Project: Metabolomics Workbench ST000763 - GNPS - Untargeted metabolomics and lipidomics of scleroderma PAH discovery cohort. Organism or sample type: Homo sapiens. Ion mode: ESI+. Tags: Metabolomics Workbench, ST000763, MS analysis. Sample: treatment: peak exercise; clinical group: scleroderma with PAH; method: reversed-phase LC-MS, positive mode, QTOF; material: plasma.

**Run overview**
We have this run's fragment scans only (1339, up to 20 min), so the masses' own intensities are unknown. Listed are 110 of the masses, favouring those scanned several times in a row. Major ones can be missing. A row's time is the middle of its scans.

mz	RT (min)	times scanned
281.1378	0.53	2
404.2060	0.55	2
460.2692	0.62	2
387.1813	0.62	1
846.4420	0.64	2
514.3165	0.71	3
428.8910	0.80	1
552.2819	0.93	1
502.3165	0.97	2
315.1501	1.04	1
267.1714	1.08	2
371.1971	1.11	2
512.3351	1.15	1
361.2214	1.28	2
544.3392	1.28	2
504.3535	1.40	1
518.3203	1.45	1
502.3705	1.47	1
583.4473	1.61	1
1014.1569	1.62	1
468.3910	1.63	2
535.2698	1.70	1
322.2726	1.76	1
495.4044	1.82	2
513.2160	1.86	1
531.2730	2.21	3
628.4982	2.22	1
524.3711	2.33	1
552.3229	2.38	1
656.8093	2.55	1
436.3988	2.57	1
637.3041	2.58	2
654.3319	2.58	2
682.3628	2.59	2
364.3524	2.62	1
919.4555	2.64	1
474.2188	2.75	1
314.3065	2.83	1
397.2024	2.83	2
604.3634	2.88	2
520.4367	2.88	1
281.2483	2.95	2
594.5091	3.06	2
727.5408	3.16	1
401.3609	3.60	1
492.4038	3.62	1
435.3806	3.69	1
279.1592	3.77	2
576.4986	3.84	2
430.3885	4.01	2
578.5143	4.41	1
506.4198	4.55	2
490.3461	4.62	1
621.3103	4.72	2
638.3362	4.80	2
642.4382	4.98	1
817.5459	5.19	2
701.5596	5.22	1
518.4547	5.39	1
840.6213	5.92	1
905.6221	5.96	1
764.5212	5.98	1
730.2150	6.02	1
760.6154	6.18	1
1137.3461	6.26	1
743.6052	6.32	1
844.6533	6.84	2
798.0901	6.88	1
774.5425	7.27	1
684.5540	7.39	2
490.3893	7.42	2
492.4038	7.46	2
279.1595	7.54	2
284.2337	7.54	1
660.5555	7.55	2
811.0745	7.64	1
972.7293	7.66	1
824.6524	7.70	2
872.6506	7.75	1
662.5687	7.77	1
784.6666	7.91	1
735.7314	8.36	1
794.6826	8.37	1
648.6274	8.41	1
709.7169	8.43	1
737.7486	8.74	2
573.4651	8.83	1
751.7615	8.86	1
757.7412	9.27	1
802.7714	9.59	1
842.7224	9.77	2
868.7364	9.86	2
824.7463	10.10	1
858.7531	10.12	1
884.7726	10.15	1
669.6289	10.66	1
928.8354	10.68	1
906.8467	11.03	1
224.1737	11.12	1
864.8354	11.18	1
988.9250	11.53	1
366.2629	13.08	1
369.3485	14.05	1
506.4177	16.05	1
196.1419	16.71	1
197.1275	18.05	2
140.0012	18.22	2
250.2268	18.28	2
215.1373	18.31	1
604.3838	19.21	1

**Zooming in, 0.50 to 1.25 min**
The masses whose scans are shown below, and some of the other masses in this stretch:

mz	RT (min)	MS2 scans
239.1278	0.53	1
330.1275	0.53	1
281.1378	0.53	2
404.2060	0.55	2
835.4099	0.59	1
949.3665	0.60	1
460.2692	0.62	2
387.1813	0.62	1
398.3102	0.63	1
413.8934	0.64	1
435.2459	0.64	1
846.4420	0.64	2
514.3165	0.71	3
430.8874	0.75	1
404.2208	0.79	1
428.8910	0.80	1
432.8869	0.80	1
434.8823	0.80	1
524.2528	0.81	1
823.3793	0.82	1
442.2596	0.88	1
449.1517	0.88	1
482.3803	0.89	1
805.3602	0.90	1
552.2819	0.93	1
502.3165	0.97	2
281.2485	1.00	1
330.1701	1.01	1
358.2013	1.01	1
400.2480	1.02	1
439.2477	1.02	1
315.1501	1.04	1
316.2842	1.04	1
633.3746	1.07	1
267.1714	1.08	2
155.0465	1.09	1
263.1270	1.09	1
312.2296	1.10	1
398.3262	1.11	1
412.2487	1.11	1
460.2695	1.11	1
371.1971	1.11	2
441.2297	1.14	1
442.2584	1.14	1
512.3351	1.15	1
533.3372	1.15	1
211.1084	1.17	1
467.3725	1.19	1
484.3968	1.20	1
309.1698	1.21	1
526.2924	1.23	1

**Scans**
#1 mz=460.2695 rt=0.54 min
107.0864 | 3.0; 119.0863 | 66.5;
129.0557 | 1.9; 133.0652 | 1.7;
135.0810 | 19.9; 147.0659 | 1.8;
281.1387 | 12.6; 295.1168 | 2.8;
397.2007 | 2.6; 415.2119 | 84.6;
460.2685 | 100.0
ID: Mass differences fit C2H7N to 415.2119. Assigned product ions: 415.2119 C24H31O6+, 281.1387 C15H21O5+, 135.0810 C9H11O+, 119.0863 C9H11+. Tentative composition C26H38NO6+. Estimated probability 0.59.

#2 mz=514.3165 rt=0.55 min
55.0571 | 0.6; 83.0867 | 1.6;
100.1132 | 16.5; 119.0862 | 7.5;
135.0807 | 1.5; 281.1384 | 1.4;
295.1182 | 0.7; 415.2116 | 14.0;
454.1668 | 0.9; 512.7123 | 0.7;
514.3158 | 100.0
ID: Fragments with one fitting formula: 119.0862 C9H11+, 100.1132 C6H14N+, 83.0867 C6H11+. Formula candidates: C30H44NO6+ 0.56. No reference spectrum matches.

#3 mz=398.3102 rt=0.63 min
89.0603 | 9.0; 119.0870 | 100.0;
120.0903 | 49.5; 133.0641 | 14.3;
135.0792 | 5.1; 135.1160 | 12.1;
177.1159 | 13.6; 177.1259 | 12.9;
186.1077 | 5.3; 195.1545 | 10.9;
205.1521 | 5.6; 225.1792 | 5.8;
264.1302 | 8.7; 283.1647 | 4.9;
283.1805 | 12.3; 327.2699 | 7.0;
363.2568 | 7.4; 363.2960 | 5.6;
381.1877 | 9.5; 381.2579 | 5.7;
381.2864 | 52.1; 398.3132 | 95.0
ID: Mass differences fit NH3 to 381.2864. Fragments with one fitting formula: 119.0870 C9H11+, 89.0603 C4H9O2+. No formula scored well. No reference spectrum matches.

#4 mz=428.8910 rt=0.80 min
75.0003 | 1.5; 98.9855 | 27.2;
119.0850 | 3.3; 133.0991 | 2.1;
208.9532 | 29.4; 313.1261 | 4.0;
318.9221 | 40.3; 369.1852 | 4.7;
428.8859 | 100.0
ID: Putatively Tris(1,3-dichloro-2-propyl) phosphate (C9H15Cl6O4P, [M+H]+): ClCC(CCl)OP(=O)(OC(CCl)CCl)OC(CCl)CCl

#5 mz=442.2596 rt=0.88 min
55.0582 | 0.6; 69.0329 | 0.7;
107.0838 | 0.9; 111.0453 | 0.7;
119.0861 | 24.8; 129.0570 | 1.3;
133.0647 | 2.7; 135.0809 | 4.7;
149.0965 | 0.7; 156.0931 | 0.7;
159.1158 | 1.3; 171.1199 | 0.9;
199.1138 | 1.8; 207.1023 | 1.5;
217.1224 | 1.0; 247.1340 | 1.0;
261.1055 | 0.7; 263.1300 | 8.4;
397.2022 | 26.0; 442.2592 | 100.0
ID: Mass differences fit C2H7N to 397.2022. Fragments: 397.2022 C24H29O5+, 263.1300 C15H19O4+, 119.0861 C9H11+. Tentative composition C26H36NO5+. Estimated probability 0.56.

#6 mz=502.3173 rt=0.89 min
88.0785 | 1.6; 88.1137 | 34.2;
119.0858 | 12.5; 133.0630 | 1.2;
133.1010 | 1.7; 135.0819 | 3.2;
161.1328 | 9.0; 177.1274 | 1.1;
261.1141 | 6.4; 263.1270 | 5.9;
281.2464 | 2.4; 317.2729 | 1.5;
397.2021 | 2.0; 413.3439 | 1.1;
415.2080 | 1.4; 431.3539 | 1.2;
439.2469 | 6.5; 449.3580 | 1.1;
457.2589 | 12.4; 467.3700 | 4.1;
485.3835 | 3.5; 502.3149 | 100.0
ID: Fragments with one fitting formula: 161.1328 C12H17+, 135.0819 C9H11O+, 119.0858 C9H11+. No formula scored well. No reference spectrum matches.

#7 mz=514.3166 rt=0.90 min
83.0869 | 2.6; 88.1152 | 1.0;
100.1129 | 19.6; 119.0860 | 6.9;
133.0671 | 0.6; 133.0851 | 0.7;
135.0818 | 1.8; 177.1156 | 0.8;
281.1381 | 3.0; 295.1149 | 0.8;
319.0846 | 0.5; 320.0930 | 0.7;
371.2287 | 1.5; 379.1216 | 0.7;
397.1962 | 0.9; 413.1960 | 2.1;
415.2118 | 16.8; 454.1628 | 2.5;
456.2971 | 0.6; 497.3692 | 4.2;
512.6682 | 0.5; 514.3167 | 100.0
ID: Tentative composition C30H44NO6+. A better scan would help confirm this. Estimated probability 0.62.

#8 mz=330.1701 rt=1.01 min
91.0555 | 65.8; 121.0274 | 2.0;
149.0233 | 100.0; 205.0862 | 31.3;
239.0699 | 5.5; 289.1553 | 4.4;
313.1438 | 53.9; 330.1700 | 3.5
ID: Peaks explained: 149.0233 C8H5O3+, 91.0555 C7H7+. Ion formula C19H24NO4+; adduct and structure open. Estimated probability 1.00.

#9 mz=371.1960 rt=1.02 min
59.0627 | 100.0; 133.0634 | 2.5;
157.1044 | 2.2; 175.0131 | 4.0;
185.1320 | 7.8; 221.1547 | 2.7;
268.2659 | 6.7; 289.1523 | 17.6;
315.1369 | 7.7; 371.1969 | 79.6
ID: Ion formula C21H27N2O4+; adduct and structure open. This ion alone may not settle the call. Much of the strong signal is not assigned to this ion.

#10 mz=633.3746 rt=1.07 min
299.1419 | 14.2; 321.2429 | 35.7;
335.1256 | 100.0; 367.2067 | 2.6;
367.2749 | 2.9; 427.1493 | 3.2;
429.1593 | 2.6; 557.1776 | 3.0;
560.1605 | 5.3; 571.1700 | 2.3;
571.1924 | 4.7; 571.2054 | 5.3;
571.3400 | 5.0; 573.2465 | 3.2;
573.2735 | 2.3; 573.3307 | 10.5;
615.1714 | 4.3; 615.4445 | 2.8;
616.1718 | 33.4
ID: Ion C37H54NaO7+, likely [M+Na]+ of C37H54O7; structure open. Estimated probability 0.75.

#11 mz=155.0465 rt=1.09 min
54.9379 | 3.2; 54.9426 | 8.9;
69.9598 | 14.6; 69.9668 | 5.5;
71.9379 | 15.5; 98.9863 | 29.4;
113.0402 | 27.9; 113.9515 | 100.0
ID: Reads as inorganic or metal-containing ion. Estimated probability 0.80.

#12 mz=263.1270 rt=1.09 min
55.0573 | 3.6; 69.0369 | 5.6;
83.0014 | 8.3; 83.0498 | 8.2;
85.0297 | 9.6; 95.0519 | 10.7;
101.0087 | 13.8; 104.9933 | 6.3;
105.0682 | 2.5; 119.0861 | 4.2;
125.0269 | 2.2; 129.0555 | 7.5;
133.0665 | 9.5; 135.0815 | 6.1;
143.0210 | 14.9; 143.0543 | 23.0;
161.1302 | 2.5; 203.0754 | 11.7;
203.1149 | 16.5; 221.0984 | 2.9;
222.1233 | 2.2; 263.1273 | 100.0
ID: Ion formula C15H19O4+; adduct and structure open. A better scan would help confirm this.

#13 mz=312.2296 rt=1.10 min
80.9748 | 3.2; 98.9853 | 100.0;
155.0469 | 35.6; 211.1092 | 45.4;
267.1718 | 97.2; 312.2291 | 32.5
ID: Mass differences fit C2H7N to 267.1718. Assigned product ions: 267.1718 C12H28O4P+, 211.1092 C8H20O4P+, 98.9853 H4O4P+. Ion C14H35NO4P+, likely [M+NH4]+ of C14H31O4P; structure open. Estimated probability 0.71. Likely class: Organic phosphoric acids and derivatives.
Chance of each structure for C14H31O4P [M+NH4]+:
  dibutyl hexyl phosphate, CCCCCCOP(=O)(OCCCC)OCCCC (0.11)
  butyl ethyl octyl phosphate, CCCCCCCCOP(=O)(OCC)OCCCC (0.04)
  not listed (0.85)

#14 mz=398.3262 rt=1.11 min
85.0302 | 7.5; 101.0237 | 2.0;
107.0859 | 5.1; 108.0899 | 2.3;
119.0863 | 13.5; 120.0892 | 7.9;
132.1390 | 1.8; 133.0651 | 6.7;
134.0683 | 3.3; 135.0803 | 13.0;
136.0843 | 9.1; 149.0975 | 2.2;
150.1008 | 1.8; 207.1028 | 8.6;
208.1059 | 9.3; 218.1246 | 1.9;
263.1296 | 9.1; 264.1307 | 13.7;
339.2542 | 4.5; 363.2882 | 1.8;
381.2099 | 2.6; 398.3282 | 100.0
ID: Mass differences fit C3H9N to 339.2542. Tentative composition C23H44NO4+.

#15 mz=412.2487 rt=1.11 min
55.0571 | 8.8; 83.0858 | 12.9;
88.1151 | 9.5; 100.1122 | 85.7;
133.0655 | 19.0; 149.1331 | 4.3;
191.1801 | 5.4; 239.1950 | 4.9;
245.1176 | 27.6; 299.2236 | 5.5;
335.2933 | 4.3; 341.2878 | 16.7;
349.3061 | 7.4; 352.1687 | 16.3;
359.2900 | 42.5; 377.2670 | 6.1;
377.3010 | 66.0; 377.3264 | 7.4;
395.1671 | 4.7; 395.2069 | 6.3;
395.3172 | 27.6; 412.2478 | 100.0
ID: Fragments with one fitting formula: 149.1331 C11H17+, 100.1122 C6H14N+, 83.0858 C6H11+. No formula scored well. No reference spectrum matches.

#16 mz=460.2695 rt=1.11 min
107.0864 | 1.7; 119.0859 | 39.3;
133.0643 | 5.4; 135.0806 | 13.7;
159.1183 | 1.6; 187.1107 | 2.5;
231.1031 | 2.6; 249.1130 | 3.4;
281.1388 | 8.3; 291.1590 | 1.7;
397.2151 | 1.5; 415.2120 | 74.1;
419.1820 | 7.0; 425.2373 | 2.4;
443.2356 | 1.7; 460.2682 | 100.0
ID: Mass differences fit C2H7N to 415.2120. Assigned ions: 415.2120 C24H31O6+, 135.0806 C9H11O+, 119.0859 C9H11+. Tentative composition C26H38NO6+. Estimated probability 0.59.

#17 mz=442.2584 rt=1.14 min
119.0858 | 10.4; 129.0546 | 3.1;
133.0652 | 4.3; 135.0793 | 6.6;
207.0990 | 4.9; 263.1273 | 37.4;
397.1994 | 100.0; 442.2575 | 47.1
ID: Tentative composition C26H36NO5+. This ion alone may not settle the call.

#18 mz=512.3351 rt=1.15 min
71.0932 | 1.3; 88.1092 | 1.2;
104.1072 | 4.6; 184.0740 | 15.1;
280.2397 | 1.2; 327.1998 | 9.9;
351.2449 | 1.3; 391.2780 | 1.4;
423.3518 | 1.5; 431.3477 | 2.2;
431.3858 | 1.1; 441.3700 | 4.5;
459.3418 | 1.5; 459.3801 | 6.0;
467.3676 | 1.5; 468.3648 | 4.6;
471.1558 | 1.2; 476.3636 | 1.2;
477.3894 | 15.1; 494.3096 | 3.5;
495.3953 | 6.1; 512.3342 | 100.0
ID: Tentative composition C24H51NO8P+. A better scan would help confirm this.

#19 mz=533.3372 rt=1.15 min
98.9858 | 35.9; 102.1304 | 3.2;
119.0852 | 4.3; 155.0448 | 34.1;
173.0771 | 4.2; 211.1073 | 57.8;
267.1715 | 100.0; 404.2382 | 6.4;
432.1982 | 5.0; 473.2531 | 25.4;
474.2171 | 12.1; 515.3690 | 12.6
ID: Tentative composition C24H55O8P2+. This ion alone may not settle the call.

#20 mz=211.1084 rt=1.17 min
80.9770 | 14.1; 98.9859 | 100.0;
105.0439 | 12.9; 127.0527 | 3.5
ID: Ion formula C8H20O4P+; adduct and structure open. A better scan would help confirm this. Much of the strong signal is not assigned to this ion.

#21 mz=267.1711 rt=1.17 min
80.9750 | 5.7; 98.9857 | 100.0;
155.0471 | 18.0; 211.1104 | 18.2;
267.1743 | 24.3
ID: Mass differences fit C4H8 to 211.1104. Ion formula C12H28O4P+; adduct and structure open. A better scan would help confirm this.

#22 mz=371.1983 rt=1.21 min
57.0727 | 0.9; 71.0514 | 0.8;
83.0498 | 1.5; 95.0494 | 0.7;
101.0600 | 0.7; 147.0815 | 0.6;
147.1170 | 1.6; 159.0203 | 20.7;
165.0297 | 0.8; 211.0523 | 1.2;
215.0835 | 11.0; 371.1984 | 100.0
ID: Reads as metal adduct ion. Estimated probability 0.51.

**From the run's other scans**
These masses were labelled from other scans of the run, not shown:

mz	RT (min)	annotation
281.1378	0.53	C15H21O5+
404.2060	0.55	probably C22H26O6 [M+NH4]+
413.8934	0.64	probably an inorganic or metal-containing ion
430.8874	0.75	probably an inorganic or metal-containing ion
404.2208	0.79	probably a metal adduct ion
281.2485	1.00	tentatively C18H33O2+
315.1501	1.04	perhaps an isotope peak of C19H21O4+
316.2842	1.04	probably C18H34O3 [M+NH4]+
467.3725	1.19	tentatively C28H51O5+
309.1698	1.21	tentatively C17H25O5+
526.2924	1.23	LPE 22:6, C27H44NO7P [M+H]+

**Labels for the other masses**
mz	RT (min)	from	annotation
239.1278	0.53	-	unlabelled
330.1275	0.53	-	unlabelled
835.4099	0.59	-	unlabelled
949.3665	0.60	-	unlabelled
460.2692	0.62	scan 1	tentatively C26H38NO6+
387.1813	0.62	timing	probably [M+H]+ of the molecule that gives 404.2060 (C22H26O6)
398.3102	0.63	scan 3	unlabelled
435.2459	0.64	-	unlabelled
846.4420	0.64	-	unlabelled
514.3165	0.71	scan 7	tentatively C30H44NO6+
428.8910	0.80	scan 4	putatively Tris(1,3-dichloro-2-propyl) phosphate, C9H15Cl6O4P [M+H]+, usually a lab contaminant
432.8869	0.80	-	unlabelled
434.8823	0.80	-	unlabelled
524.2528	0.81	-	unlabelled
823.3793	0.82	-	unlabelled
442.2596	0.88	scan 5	tentatively C26H36NO5+
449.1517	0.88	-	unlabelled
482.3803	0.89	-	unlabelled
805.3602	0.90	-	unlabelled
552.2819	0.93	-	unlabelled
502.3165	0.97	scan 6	unlabelled
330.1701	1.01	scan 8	C19H24NO4+
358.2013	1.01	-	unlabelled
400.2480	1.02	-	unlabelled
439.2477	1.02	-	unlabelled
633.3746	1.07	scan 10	probably C37H54O7 [M+Na]+
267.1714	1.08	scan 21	probably C12H28O4P+
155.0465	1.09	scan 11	probably an inorganic or metal-containing ion
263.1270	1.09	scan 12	probably C15H19O4+
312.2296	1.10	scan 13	probably C14H31O4P [M+NH4]+
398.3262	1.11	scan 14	tentatively C23H44NO4+
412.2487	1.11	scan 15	unlabelled
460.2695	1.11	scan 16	tentatively C26H38NO6+
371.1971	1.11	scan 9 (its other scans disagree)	probably C21H27N2O4+ (the spectrum may be mixed)
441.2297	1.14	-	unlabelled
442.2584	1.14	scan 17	tentatively C26H36NO5+
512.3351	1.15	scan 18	tentatively C24H51NO8P+
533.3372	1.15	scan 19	tentatively C24H55O8P2+
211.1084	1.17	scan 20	probably C8H20O4P+ (the spectrum may be mixed)
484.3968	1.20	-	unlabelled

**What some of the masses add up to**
- At 0.55 min, 2 masses probably come from one molecule, C22H26O6: 404.2060 [M+NH4]+ and 387.1813 [M+H]+.